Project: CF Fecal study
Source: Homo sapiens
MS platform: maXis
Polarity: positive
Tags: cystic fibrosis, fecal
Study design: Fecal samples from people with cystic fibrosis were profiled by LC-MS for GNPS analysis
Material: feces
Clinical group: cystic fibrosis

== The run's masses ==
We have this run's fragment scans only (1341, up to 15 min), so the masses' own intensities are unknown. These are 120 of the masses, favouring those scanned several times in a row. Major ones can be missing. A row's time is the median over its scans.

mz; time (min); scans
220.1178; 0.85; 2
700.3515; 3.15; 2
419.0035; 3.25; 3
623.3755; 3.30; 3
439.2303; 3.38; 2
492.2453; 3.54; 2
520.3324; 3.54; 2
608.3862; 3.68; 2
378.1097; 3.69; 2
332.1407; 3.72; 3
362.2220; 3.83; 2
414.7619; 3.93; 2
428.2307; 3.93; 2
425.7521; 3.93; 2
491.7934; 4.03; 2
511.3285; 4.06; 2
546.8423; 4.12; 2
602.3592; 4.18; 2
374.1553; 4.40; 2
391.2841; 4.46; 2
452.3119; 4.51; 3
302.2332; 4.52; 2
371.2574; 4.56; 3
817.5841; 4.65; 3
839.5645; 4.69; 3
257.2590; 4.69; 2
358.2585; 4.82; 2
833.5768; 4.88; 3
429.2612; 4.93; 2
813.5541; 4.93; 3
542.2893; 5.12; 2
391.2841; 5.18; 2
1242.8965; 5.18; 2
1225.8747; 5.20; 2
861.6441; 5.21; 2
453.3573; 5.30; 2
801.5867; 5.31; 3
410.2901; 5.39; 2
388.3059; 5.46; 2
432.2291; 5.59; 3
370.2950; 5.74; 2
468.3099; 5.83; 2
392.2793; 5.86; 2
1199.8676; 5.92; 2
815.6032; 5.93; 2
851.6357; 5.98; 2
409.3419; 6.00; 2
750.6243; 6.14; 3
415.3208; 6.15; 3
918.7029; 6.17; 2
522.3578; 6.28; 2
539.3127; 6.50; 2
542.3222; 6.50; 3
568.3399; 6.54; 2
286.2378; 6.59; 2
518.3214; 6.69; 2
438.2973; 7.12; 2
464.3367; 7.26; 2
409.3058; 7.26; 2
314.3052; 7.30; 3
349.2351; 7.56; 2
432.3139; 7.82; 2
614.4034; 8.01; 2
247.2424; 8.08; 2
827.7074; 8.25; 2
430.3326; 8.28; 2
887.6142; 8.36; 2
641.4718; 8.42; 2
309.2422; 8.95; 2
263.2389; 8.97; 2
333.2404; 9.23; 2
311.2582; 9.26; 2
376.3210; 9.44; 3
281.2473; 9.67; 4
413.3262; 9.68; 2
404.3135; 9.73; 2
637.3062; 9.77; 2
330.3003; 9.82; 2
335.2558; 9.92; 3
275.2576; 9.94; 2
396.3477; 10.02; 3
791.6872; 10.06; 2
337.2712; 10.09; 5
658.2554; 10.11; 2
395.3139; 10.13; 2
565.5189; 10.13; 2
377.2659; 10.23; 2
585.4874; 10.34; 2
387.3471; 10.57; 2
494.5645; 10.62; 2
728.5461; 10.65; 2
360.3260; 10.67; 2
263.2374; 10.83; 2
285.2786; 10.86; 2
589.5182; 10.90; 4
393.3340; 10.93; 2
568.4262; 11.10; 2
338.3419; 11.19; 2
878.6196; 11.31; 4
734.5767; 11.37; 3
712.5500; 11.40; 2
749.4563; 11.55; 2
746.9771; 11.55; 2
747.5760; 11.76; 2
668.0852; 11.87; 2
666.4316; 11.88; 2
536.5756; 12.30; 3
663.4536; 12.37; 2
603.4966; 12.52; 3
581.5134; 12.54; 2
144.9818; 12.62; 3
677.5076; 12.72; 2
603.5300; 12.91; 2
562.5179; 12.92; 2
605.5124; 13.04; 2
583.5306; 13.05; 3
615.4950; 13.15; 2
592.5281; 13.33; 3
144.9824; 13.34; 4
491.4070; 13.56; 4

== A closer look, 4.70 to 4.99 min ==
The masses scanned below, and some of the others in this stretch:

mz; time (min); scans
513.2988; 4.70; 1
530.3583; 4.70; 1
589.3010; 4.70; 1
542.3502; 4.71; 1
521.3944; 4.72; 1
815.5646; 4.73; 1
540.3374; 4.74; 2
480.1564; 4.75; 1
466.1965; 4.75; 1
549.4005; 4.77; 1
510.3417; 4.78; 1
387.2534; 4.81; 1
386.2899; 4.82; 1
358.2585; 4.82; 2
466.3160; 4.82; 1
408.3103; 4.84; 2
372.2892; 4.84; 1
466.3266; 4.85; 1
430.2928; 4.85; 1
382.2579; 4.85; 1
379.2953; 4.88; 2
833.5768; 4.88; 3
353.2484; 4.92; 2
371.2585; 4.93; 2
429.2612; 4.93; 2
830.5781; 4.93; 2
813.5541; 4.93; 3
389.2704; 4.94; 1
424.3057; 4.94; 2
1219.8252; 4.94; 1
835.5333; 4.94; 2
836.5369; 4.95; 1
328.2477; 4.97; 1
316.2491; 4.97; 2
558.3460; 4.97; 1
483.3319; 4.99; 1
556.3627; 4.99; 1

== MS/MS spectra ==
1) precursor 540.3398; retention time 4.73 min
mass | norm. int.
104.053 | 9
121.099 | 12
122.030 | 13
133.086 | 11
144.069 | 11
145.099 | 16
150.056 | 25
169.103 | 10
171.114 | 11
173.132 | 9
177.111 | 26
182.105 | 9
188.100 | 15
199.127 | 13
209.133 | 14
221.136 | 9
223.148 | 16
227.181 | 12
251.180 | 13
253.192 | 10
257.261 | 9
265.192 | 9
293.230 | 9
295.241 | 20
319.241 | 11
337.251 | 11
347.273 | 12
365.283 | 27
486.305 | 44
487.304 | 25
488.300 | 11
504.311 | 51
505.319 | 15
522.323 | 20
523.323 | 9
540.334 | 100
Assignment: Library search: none. Formula: undetermined. Precursor loses 3 H2O to 486.305. Fragments with one fitting formula: 173.132 C13H17+, 133.086 C6H13O3+. Commonly read as 133.086 (polyethylene glycol unit), though other structures fit.

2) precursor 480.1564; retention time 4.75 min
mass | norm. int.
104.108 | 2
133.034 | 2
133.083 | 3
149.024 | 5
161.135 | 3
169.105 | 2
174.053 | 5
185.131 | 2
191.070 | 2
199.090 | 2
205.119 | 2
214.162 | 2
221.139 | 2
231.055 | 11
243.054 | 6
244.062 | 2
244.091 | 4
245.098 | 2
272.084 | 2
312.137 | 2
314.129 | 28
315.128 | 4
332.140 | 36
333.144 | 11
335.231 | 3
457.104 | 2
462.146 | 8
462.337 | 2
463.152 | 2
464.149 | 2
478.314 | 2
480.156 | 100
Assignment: Tentatively O=C(O)c1ccccc1C(=O)N1CCN(c2cc3c(cc2F)c(=O)c(C(=O)O)cn3C2CC2)CC1 (C25H22FN3O6, [M+H]+). Estimated probability 0.68.
Peak assignments: 480.156: precursor; 462.146: C25H21FN3O5+; 315.128: C21H16FN2+; 272.084: C14H11FN3O2+; 245.098: C15H14FO2+; 244.091: C9H14N3O5+
Structure candidates for C25H22FN3O6 [M+H]+, most likely first: 0.68 O=C(O)c1ccccc1C(=O)N1CCN(c2cc3c(cc2F)c(=O)c(C(=O)O)cn3C2CC2)CC1; 0.32 other

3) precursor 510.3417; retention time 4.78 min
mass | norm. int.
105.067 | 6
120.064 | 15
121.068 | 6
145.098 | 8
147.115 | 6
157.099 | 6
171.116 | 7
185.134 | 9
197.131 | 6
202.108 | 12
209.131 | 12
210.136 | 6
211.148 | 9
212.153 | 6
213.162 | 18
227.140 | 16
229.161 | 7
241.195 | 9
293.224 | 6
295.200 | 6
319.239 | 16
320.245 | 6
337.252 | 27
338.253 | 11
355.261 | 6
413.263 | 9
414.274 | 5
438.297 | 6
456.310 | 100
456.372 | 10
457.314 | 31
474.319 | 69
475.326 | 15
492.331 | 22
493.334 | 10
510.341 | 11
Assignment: Formula C28H47NO7, ion [M+H]+. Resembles Thr-CA (CC(O)C(NC(=O)CCC(C)C1CCC2C3C(O)CC4CC(O)CCC4(C)C3CC(O)C12C)C(=O)O) but not peak for peak; possibly an isomer.
Peak assignments: 510.341: precursor; 474.319: C28H44NO5+; 456.310: C28H42NO4+; 241.195: C18H25+; 213.162: C16H21+; 211.148: C16H19+; 202.108: C9H16NO4+; 171.116: C13H15+

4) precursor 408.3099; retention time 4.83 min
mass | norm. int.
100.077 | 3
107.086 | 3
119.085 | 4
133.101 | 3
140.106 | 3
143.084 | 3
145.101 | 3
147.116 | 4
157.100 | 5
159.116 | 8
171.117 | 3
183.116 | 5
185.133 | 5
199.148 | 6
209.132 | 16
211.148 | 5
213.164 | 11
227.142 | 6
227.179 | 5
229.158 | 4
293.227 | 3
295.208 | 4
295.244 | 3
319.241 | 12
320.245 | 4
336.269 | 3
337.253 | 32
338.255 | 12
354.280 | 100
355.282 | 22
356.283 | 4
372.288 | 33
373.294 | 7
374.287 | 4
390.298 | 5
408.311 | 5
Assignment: Level 3: related to the [M+H]+ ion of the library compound, CC(CCC(=O)OCCN)C1CCC2C3C(O)CC4CC(O)CCC4(C)C3CC(O)C12C, with -C2H4O (-44.0262 Da). Ion C24H42NO4+, neutral C24H41NO4. The formula is firmer than the structure.
Peak assignments: 408.311: precursor; 390.298: C24H40NO3+; 372.288: C24H38NO2+; 354.280: C24H36NO+; 337.253: C24H33O+; 336.269: C24H34N+; 319.241: C24H31+; 293.227: C22H29+; 213.164: C16H21+; 211.148: C16H19+; 209.132: C16H17+; 199.148: C15H19+; 185.133: C14H17+; 183.116: C14H15+; 171.117: C13H15+; 159.116: C12H15+; 157.100: C12H13+; 147.116: C11H15+; 140.106: C8H14NO+; 133.101: C10H13+; 119.085: C9H11+; 107.086: C8H11+

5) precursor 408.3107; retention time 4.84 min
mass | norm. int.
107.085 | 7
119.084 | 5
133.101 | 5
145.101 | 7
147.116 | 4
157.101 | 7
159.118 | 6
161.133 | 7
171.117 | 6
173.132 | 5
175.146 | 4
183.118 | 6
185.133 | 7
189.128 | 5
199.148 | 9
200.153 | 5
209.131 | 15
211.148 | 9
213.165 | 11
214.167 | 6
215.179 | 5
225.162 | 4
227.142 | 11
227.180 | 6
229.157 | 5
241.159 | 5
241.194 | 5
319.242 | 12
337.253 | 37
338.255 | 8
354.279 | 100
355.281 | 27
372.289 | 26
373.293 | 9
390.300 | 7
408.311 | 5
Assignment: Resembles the [M+H]+ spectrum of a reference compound (CC(CCC(=O)OCCN)C1CCC2C3C(O)CC4CC(O)CCC4(C)C3CC(O)C12C, m/z 452.3370); the precursor differs by -C2H4O. Formula C24H41NO4, [M+H]+. The scaffold is a hypothesis.
Peak assignments: 408.311: precursor; 390.300: C24H40NO3+; 372.289: C24H38NO2+; 354.279: C24H36NO+; 337.253: C24H33O+; 319.242: C24H31+; 213.165: C16H21+; 211.148: C16H19+; 209.131: C16H17+; 199.148: C15H19+; 185.133: C14H17+; 173.132: C13H17+; 171.117: C13H15+; 157.101: C12H13+; 147.116: C11H15+; 133.101: C10H13+; 107.085: C8H11+

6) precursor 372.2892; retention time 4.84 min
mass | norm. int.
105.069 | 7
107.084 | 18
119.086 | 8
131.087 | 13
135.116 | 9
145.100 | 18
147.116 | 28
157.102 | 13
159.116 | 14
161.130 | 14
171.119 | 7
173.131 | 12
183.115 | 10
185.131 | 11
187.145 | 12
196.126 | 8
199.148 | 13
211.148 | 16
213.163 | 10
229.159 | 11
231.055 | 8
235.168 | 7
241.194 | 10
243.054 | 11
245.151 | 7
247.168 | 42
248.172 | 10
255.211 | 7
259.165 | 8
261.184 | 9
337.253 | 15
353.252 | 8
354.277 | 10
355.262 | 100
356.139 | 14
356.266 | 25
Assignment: Appears at about the same time as scan 4, and the two masses fit one molecule, C24H41NO4, as [M+H]+ there and [M+H-2H2O]+ here. So this ion is probably C24H38NO2+.
Peak assignments: 355.262: C24H35O2+; 354.277: C24H36NO+; 337.253: C24H33O+; 261.184: C17H25O2+; 255.211: C19H27+; 247.168: C16H23O2+; 241.194: C18H25+; 235.168: C15H23O2+; 229.159: C16H21O+; 213.163: C16H21+; 211.148: C16H19+; 199.148: C15H19+; 185.131: C14H17+; 159.116: C12H15+; 157.102: C12H13+; 147.116: C11H15+; 145.100: C11H13+; 119.086: C9H11+; 105.069: C8H9+

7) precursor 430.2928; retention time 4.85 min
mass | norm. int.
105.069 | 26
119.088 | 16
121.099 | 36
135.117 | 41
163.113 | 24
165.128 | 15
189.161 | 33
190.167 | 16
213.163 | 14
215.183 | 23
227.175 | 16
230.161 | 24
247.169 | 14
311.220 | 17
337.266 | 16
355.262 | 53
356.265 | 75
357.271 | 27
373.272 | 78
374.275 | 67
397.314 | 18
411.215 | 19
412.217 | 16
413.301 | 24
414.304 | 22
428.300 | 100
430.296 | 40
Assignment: Elutes with scan 4, and together they fit one molecule, C24H41NO4, as [M+H]+ there and [M+Na]+ here. Going by this scan only: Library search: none. Formula: undetermined. Precursor loses C2H5NO2 to 355.262. Fragments with one fitting formula: 135.117 C10H15+, 105.069 C8H9+.

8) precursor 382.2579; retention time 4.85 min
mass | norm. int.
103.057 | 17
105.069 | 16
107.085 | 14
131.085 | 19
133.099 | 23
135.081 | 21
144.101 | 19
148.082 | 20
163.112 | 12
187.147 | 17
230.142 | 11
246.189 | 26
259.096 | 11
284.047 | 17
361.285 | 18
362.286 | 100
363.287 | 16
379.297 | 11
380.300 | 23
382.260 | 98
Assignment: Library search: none. Formula: undetermined. Fragments with one fitting formula: 135.081 C9H11O+, 131.085 C10H11+, 107.085 C8H11+.

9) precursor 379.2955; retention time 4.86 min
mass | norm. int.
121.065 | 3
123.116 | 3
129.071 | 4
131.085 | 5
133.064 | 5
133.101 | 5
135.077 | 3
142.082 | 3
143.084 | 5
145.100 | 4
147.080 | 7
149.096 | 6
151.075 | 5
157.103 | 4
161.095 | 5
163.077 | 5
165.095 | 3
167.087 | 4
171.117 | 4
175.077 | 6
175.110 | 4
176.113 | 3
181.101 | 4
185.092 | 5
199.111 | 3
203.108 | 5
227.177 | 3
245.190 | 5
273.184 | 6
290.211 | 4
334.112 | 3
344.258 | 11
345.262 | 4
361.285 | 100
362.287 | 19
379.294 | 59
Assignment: C22H39N2O3+; most likely C22H38N2O3 as [M+H]+. No structure assigned. Estimated probability 0.78.
Peak assignments: 379.294: precursor; 361.285: C22H37N2O2+; 344.258: C22H34NO2+; 245.190: C17H25O+; 185.092: C8H13N2O3+; 181.101: C14H13+; 161.095: C11H13O+; 151.075: C9H11O2+; 149.096: C10H13O+; 147.080: C10H11O+; 133.101: C10H13+; 133.064: C9H9O+; 131.085: C10H11+; 129.071: C10H9+

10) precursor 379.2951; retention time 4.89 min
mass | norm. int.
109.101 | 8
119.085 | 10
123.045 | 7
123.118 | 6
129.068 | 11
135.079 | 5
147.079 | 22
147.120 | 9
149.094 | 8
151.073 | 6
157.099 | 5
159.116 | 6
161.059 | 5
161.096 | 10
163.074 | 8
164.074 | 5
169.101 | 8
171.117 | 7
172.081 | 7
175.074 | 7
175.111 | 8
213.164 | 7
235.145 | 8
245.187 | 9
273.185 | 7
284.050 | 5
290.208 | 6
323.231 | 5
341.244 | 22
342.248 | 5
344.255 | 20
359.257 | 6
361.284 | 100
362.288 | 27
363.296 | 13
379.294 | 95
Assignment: Best ion formula, uncertain: C22H39N2O3+. This scan alone may not settle the call.

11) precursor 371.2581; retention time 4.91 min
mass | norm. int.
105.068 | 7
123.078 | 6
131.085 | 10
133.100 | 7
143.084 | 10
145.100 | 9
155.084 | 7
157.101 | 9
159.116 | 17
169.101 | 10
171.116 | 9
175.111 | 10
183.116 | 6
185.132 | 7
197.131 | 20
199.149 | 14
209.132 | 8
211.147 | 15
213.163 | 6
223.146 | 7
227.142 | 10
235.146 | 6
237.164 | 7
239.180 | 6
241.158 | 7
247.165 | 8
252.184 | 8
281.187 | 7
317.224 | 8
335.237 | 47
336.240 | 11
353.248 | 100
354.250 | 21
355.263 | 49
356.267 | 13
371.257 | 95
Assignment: Level 3: related to the [M+H-2H2O]+ ion of 3alpha,6beta,7beta,12alpha-Tetrahydroxy-5beta-cholan-24-oic Acid, CC(CCC(=O)O)C1CCC2C3C(O)C(O)C4CC(O)CCC4(C)C3CC(O)C12C, with -H2O (-18.0106 Da). That gives C24H35O3+. The link is tentative.
Peak assignments: 371.257: precursor; 353.248: C24H33O2+; 335.237: C24H31O+; 317.224: C24H29+; 241.158: C17H21O+; 239.180: C18H23+; 237.164: C18H21+; 227.142: C16H19O+; 213.163: C16H21+; 211.147: C16H19+; 209.132: C16H17+; 199.149: C15H19+; 197.131: C15H17+; 185.132: C14H17+; 183.116: C14H15+; 175.111: C12H15O+; 171.116: C13H15+; 169.101: C13H13+; 159.116: C12H15+; 157.101: C12H13+; 143.084: C11H11+; 131.085: C10H11+

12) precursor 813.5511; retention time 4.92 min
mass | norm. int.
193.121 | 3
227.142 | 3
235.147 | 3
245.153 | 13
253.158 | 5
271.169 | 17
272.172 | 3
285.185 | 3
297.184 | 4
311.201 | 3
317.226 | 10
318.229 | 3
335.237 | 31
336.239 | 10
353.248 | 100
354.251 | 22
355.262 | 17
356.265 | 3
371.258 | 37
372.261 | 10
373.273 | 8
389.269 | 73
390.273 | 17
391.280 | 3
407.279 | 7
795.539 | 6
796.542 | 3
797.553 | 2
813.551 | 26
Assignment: Ion formula C48H77O10+; adduct and structure open. Estimated probability 1.00. Class: Steroids and steroid derivatives.
Peak assignments: 813.551: precursor; 795.539: C48H75O9+; 407.279: C24H39O5+; 389.269: C24H37O4+; 373.273: C24H37O3+; 371.258: C24H35O3+; 355.262: C24H35O2+; 353.248: C24H33O2+; 335.237: C24H31O+; 317.226: C24H29+; 297.184: C20H25O2+; 271.169: C18H23O2+; 253.158: C18H21O+; 245.153: C16H21O2+

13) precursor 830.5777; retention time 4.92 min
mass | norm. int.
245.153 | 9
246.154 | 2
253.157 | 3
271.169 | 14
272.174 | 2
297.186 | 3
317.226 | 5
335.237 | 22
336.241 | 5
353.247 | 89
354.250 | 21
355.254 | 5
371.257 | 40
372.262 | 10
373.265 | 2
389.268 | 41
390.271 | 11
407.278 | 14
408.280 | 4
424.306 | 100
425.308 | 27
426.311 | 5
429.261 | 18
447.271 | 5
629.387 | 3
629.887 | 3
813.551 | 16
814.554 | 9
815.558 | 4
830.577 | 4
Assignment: Ion formula C48H80NO10+; adduct and structure open. This ion alone may not settle the call. Estimated probability 0.92.
Peak assignments: 830.577: precursor; 813.551: C48H77O10+; 429.261: C26H37O5+; 424.306: C24H42NO5+; 407.278: C24H39O5+; 389.268: C24H37O4+; 371.257: C24H35O3+; 353.247: C24H33O2+; 335.237: C24H31O+; 317.226: C24H29+; 271.169: C18H23O2+; 245.153: C16H21O2+

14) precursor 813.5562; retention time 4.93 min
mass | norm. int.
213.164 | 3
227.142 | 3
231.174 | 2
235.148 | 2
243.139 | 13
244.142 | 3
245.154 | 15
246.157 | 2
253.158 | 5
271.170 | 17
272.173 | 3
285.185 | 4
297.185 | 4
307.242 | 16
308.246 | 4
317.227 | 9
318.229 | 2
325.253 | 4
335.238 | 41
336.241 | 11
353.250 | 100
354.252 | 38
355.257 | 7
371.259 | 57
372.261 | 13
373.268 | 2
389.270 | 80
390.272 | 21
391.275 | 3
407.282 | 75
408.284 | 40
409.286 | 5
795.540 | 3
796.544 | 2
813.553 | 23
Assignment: Ion formula C48H77O10+; adduct and structure open.

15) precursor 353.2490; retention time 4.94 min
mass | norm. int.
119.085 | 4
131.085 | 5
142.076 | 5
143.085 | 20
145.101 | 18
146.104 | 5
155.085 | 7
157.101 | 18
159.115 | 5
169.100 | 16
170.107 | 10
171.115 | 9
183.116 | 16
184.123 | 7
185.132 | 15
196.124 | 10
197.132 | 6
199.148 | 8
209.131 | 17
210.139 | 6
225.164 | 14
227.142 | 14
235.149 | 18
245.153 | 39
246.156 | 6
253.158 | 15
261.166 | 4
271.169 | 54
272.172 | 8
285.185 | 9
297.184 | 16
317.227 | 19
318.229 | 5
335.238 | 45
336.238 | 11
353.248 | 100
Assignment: Ion formula C24H33O2+; adduct and structure open. Possibly formed in the source. Estimated probability 1.00.
Peak assignments: 353.248: precursor; 335.238: C24H31O+; 317.227: C24H29+; 297.184: C20H25O2+; 285.185: C19H25O2+; 271.169: C18H23O2+; 253.158: C18H21O+; 245.153: C16H21O2+; 235.149: C18H19+; 227.142: C16H19O+; 225.164: C17H21+; 210.139: C16H18+•; 209.131: C16H17+; 199.148: C15H19+; 197.132: C15H17+; 196.124: C15H16+•; 185.132: C14H17+; 183.116: C14H15+; 169.100: C13H13+; 157.101: C12H13+; 155.085: C12H11+; 145.101: C11H13+; 143.085: C11H11+; 131.085: C10H11+; 119.085: C9H11+

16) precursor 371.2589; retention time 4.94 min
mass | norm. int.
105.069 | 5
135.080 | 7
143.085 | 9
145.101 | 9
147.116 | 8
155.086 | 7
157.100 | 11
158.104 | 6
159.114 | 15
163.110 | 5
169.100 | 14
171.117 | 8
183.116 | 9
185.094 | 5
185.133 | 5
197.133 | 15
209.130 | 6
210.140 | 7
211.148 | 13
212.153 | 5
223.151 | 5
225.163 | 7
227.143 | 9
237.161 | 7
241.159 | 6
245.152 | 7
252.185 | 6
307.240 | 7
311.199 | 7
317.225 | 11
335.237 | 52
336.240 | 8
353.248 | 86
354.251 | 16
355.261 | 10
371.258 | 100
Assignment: Ion formula C24H35O3+; adduct and structure open. Estimated probability 1.00.
Peak assignments: 371.258: precursor; 353.248: C24H33O2+; 335.237: C24H31O+; 317.225: C24H29+; 311.199: C21H27O2+; 307.240: C23H31+; 245.152: C16H21O2+; 241.159: C17H21O+; 227.143: C16H19O+; 225.163: C17H21+; 211.148: C16H19+; 197.133: C15H17+; 185.133: C14H17+; 183.116: C14H15+; 171.117: C13H15+; 155.086: C12H11+; 147.116: C11H15+; 145.101: C11H13+; 143.085: C11H11+; 135.080: C9H11O+; 105.069: C8H9+

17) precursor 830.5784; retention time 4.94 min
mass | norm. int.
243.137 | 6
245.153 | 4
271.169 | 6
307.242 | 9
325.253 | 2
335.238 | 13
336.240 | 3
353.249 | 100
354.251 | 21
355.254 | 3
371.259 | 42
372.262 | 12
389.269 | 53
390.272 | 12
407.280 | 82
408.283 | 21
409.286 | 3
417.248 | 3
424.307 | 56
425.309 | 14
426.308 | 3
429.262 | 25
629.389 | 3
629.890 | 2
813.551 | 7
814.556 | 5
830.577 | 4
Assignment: Ion formula C48H80NO10+; adduct and structure open. This ion alone may not settle the call. Estimated probability 0.95.
Peak assignments: 830.577: precursor; 813.551: C48H77O10+; 429.262: C26H37O5+; 424.307: C24H42NO5+; 407.280: C24H39O5+; 389.269: C24H37O4+; 371.259: C24H35O3+; 353.249: C24H33O2+; 335.238: C24H31O+; 307.242: C23H31+; 271.169: C18H23O2+; 243.137: C16H19O2+

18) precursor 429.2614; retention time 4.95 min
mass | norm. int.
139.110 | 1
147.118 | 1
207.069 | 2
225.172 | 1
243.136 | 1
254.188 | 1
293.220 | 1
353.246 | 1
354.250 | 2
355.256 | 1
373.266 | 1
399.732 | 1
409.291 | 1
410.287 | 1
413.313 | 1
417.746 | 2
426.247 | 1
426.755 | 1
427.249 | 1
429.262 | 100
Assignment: Ion formula C24H38NaO5+; adduct and structure open. This scan alone may not settle the call.

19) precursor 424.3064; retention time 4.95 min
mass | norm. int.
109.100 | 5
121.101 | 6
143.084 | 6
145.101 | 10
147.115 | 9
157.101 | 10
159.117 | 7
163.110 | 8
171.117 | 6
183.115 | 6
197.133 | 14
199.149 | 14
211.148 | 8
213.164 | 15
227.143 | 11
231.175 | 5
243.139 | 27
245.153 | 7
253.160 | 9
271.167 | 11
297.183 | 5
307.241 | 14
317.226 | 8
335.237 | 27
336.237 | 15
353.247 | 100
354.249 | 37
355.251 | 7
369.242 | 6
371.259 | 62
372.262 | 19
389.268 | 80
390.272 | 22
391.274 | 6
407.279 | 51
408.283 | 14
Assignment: Likely 3-alpha-7-beta-12-keto, CC(CCC(=O)O)C1CCC2C3C(O)CC4CC(O)CCC4(C)C3CC(=O)C12C (C24H38O5, [M+NH4]+). Estimated probability 0.79. Class: Steroids and steroid derivatives.
Peak assignments: 407.279: C24H39O5+; 389.268: C24H37O4+; 371.259: C24H35O3+; 353.247: C24H33O2+; 335.237: C24H31O+; 307.241: C23H31+; 231.175: C16H23O+; 227.143: C16H19O+; 213.164: C16H21+; 211.148: C16H19+; 199.149: C15H19+; 197.133: C15H17+; 171.117: C13H15+; 159.117: C12H15+; 157.101: C12H13+; 145.101: C11H13+; 143.084: C11H11+; 121.101: C9H13+; 109.100: C8H13+
Structure candidates for C24H38O5 [M+NH4]+, most likely first: 0.79 3-alpha-7-beta-12-keto, CC(CCC(=O)O)C1CCC2C3C(O)CC4CC(O)CCC4(C)C3CC(=O)C12C; 0.21 other

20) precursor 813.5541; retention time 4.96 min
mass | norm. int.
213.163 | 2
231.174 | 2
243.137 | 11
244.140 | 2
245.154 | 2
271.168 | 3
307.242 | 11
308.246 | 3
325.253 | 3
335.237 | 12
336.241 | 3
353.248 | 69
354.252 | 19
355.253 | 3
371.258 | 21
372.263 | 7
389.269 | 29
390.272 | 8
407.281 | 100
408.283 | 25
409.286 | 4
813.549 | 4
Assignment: Appears at about the same time as scan 19, and the two masses fit one molecule, C24H38O5, as [M+NH4]+ there and [2M+H]+ here. That would make the ion C48H77O10+.
Peak assignments: 813.549: precursor; 407.281: C24H39O5+; 389.269: C24H37O4+; 371.258: C24H35O3+; 353.248: C24H33O2+; 335.237: C24H31O+; 307.242: C23H31+; 243.137: C16H19O2+

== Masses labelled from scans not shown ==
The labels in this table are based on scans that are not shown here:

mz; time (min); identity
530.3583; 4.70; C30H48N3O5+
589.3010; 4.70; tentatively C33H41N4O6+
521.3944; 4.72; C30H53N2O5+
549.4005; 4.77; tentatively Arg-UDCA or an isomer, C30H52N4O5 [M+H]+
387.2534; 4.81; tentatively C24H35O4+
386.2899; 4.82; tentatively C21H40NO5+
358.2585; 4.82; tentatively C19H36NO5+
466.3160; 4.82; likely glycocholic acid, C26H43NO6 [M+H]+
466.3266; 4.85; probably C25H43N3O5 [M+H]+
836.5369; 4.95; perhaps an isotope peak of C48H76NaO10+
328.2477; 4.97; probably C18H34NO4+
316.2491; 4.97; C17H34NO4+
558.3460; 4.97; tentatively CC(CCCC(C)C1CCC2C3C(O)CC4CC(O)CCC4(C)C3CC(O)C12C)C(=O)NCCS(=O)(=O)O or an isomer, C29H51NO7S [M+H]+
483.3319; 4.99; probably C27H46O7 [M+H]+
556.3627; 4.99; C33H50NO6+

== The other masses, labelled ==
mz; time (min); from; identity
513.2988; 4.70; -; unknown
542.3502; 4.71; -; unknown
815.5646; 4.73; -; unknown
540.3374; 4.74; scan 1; unknown
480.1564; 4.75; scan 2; tentatively O=C(O)c1ccccc1C(=O)N1CCN(c2cc3c(cc2F)c(=O)c(C(=O)O)cn3C2CC2)CC1, C25H22FN3O6 [M+H]+
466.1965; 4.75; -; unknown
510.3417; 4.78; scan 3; tentatively Thr-CA or an isomer, C28H47NO7 [M+H]+
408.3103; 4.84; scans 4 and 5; probably C24H41NO4 [M+H]+
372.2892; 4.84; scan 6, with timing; probably [M+H-2H2O]+ of the molecule that gives 408.3103 (C24H41NO4)
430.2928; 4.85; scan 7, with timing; probably [M+Na]+ of the molecule that gives 408.3103 (C24H41NO4)
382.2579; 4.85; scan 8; unknown
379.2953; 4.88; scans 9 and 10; probably C22H38N2O3 [M+H]+
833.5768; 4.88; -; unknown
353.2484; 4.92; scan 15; C24H33O2+
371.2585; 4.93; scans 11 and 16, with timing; probably [M+H-2H2O]+ of the molecule that gives 424.3057 (likely 3-alpha-7-beta-12-keto)
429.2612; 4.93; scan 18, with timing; probably [M+Na]+ of the molecule that gives 424.3057 (likely 3-alpha-7-beta-12-keto)
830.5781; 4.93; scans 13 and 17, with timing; probably [2M+NH4]+ of the molecule that gives 424.3057 (likely 3-alpha-7-beta-12-keto)
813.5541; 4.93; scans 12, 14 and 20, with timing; probably [2M+H]+ of the molecule that gives 424.3057 (likely 3-alpha-7-beta-12-keto)
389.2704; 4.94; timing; probably [M+H-H2O]+ of the molecule that gives 424.3057 (likely 3-alpha-7-beta-12-keto)
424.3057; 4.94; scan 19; likely 3-alpha-7-beta-12-keto, C24H38O5 [M+NH4]+
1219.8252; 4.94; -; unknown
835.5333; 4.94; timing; probably [2M+Na]+ of the molecule that gives 424.3057 (likely 3-alpha-7-beta-12-keto)

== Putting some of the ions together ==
- At 4.84 min, 3 masses probably come from one molecule, C24H41NO4: 408.3103 [M+H]+, 430.2928 [M+Na]+ and 372.2892 [M+H-2H2O]+.
- At 4.94 min, 7 masses probably come from one molecule, likely 3-alpha-7-beta-12-keto (C24H38O5): 424.3057 [M+NH4]+, 429.2612 [M+Na]+, 389.2704 [M+H-H2O]+, 371.2585 [M+H-2H2O]+, 813.5541 [2M+H]+, 835.5333 [2M+Na]+ and 830.5781 [2M+NH4]+.